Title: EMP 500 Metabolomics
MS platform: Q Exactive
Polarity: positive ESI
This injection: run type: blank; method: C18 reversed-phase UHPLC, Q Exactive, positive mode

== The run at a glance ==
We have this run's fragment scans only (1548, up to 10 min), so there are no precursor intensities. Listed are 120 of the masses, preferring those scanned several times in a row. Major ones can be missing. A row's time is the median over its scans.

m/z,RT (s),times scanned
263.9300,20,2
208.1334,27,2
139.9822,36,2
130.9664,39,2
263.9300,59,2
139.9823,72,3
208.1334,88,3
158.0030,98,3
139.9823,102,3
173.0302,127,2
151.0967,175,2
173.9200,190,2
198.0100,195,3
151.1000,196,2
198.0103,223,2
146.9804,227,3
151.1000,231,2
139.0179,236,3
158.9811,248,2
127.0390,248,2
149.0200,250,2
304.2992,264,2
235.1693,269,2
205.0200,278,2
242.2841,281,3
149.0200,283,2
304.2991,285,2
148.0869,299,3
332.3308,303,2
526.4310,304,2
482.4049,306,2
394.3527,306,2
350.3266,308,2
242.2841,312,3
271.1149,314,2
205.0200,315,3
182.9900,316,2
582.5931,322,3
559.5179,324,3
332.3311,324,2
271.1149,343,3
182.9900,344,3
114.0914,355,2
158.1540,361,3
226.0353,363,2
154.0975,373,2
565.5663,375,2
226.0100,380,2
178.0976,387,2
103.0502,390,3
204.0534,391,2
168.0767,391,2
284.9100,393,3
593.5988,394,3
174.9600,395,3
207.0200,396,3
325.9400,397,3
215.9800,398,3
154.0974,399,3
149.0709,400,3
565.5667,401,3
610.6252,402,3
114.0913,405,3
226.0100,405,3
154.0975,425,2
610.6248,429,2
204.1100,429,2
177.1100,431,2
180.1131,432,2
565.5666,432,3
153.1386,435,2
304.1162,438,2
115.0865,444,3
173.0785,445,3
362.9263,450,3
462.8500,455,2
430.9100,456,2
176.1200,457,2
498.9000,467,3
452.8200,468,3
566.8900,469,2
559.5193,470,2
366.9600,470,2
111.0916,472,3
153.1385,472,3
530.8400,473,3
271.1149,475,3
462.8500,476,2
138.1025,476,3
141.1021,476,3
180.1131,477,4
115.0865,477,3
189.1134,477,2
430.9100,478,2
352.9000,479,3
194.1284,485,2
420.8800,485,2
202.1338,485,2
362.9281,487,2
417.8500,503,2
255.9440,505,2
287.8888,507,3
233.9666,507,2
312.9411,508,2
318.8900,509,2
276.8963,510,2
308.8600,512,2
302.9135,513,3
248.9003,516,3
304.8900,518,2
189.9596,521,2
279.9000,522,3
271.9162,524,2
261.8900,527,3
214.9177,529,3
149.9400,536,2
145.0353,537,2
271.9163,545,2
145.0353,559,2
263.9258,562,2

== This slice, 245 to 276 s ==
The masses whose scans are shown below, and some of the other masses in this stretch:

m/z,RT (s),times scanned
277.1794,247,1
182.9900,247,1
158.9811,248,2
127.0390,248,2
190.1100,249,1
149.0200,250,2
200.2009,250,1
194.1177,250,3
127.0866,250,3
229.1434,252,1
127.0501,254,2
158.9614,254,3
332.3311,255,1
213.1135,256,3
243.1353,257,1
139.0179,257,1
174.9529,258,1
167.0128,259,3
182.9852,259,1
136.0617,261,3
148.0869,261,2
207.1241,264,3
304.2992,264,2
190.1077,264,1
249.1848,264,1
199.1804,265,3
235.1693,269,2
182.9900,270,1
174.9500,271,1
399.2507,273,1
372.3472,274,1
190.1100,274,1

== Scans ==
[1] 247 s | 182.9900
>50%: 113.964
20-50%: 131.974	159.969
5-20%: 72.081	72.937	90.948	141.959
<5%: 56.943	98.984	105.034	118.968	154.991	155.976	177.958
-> Likely inorganic or metal-containing ion. Estimated probability 0.80.

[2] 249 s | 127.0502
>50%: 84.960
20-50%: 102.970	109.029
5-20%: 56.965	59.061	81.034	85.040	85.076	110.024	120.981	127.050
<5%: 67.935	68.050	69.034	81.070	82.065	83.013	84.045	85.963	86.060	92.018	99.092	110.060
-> C5H7N2O2+; most likely C5H6N2O2 as [M+H]+. No structure assigned. Some main peaks are unassigned, so the spectrum may be mixed.

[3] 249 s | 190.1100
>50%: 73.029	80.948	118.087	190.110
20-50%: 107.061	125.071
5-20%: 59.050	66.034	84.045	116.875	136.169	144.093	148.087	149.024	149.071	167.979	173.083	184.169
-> Small ions: 125.071 C6H9N2O+, 107.061 C6H7N2+.

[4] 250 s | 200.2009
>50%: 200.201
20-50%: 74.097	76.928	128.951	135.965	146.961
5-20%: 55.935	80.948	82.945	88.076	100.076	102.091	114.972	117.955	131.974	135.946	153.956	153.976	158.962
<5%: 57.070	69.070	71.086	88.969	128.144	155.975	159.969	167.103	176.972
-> C12H26NO+; most likely C12H25NO as [M+H]+. No structure assigned. Some main peaks are unassigned, so the spectrum may be mixed.

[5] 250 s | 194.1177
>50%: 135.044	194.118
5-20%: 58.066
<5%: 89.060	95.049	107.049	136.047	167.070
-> C11H16NO2+; most likely C11H16NO2 as [M]+. No structure assigned. Estimated probability 0.88.
Chance of each structure for C11H16NO2 [M]+: (4-carboxyphenyl)methyl-trimethylazanium, C[N+](C)(C)Cc1ccc(C(=O)O)cc1 (0.57) | (3-carboxyphenyl)methyl-trimethylazanium, C[N+](C)(C)Cc1cccc(C(=O)O)c1 (0.06) | not listed (0.37)
Peak formulas, by exact mass: 194.118 C11H16NO2+ precursor | 135.044 C8H7O2+ (loss of C3H9N) | 107.049 C7H7O+ (loss of C4H9NO) | 58.066 C3H8N+

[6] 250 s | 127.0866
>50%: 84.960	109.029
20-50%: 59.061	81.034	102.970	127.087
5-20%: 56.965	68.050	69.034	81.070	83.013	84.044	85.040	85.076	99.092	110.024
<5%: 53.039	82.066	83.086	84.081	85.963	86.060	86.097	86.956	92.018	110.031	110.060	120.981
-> C6H11N2O+; most likely C6H10N2O as [M+H]+. No structure assigned.

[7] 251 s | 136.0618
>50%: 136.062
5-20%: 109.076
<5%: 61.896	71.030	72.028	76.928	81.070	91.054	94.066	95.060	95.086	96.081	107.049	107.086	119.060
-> Ion formula probably C5H6N5+.

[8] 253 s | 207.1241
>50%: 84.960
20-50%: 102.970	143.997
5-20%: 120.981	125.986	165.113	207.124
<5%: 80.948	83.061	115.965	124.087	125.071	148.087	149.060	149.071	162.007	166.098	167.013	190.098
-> Ion formula probably C10H15N4O+. This ion alone may not settle the call. Some main peaks are unassigned, so the spectrum may be mixed.

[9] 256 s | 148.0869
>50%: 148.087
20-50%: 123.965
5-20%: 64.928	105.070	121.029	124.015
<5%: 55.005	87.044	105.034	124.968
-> Ion formula probably C8H10N3+. The call may need more than this one scan.

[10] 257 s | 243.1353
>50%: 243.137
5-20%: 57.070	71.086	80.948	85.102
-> C14H20NaO2+; most likely C14H20O2 as [M+Na]+. No structure assigned. This ion alone may not settle the call. Estimated probability 0.75.
Peak formulas, by exact mass: 243.137 C14H20NaO2+ precursor | 85.102 C6H13+ | 71.086 C5H11+ | 57.070 C4H9+

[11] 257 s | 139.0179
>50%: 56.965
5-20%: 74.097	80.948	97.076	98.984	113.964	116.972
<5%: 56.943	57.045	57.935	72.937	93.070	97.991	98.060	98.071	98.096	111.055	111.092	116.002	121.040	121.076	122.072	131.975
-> Likely inorganic or metal-containing ion. Estimated probability 0.80.

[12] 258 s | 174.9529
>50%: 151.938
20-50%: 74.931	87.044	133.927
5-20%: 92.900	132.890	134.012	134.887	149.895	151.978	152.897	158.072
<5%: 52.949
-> Likely inorganic or metal-containing ion. Estimated probability 0.80.

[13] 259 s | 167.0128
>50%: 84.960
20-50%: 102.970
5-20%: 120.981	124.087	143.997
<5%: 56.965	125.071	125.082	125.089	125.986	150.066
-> Likely calcium adduct ion: CaC5H7N2O2+. Estimated probability 0.89.

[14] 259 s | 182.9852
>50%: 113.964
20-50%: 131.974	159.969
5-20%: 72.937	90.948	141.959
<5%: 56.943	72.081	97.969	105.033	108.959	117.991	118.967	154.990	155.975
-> Likely inorganic or metal-containing ion. Estimated probability 0.80.

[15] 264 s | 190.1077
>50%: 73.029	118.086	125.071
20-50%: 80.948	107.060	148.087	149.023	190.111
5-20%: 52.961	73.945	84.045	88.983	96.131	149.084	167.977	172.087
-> Small ions: 125.071 C6H9N2O+, 118.086 C5H12NO2+, 107.060 C6H7N2+, 84.045 C4H6NO+, 73.029 C3H5O2+.

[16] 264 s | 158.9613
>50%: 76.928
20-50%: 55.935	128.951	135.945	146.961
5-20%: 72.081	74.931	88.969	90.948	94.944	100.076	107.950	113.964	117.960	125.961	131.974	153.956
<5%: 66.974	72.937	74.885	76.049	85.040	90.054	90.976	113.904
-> Likely salt cluster ion. Estimated probability 0.80.

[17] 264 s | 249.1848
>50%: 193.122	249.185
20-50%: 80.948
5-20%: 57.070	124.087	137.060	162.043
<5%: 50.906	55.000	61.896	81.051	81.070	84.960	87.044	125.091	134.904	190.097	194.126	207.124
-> Tentatively 3',5'-Bis(tert-butyl)-4'-hydroxyacetophenone, CC(=O)c1cc(C(C)(C)C)c(O)c(C(C)(C)C)c1 (C16H24O2, [M+H]+). Estimated probability 0.68.
Chance of each structure for C16H24O2 [M+H]+: 3',5'-Bis(tert-butyl)-4'-hydroxyacetophenone, CC(=O)c1cc(C(C)(C)C)c(O)c(C(C)(C)C)c1 (0.68) | methyl 3,5-ditert-butylbenzoate, COC(=O)c1cc(C(C)(C)C)cc(C(C)(C)C)c1 (0.06) | 3,5-ditert-butyl-2-methoxybenzaldehyde, COc1c(C=O)cc(C(C)(C)C)cc1C(C)(C)C (0.04) | not listed (0.22)
Peak formulas, by exact mass: 249.185 C16H25O2+ precursor | 193.122 C12H17O2+ (loss of C4H8) | 137.060 C8H9O2+ | 57.070 C4H9+

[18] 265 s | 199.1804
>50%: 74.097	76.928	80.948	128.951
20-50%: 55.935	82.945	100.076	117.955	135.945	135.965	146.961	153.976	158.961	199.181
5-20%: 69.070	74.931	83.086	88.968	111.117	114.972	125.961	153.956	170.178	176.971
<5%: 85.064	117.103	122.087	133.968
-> Ion formula probably C11H23N2O+. Some main peaks are unassigned, so the spectrum may be mixed.

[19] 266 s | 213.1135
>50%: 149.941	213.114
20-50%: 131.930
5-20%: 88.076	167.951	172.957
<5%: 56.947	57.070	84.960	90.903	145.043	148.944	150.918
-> Likely inorganic or metal-containing ion. Estimated probability 0.80.

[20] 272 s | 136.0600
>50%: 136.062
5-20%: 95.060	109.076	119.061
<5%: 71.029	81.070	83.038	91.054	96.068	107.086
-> Unknown.

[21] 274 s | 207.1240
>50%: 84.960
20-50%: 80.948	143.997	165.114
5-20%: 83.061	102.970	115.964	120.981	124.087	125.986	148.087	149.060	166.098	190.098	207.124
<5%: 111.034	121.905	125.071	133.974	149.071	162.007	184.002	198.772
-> The ion is C10H15N4O+. This scan alone may not settle the call. Some main peaks are unassigned, so the spectrum may be mixed.

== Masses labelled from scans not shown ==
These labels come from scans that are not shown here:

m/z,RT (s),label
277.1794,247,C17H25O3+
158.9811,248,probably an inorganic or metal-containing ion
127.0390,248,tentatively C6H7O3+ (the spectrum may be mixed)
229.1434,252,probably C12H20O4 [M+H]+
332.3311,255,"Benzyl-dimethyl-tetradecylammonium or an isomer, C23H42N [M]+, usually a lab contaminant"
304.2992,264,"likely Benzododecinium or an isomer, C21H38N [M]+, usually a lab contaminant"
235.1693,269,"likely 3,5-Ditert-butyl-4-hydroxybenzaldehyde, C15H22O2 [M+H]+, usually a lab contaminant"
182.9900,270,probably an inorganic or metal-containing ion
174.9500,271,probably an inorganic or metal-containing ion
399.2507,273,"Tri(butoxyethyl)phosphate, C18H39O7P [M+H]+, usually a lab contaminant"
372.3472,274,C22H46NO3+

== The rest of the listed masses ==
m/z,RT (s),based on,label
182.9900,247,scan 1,probably an inorganic or metal-containing ion
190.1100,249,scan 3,unassigned
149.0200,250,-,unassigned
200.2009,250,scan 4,probably C12H25NO [M+H]+ (the spectrum may be mixed)
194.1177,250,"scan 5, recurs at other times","probably C11H16NO2 [M]+ (perhaps background, or a peak's tail)"
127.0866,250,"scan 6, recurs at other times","probably C6H10N2O [M+H]+ (perhaps background, or a peak's tail)"
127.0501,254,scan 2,probably C5H6N2O2 [M+H]+ (the spectrum may be mixed)
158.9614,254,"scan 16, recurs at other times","probably a salt cluster ion (perhaps background, or a peak's tail)"
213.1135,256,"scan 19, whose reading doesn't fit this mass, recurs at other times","unassigned (perhaps background, or a peak's tail)"
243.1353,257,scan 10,probably C14H20O2 [M+Na]+
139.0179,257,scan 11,probably an inorganic or metal-containing ion
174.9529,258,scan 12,probably an inorganic or metal-containing ion
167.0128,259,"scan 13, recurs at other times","probably a calcium adduct ion (perhaps background, or a peak's tail)"
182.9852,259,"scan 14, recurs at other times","probably an inorganic or metal-containing ion (perhaps background, or a peak's tail)"
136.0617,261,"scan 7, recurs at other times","tentatively C5H6N5+ (perhaps background, or a peak's tail)"
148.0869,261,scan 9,tentatively C8H10N3+
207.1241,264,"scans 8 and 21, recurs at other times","tentatively C10H15N4O+ (the spectrum may be mixed) (perhaps background, or a peak's tail)"
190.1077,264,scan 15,unassigned
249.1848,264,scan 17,"tentatively 3',5'-Bis(tert-butyl)-4'-hydroxyacetophenone, C16H24O2 [M+H]+, usually a lab contaminant"
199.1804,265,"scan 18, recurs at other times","tentatively C11H23N2O+ (the spectrum may be mixed) (perhaps background, or a peak's tail)"
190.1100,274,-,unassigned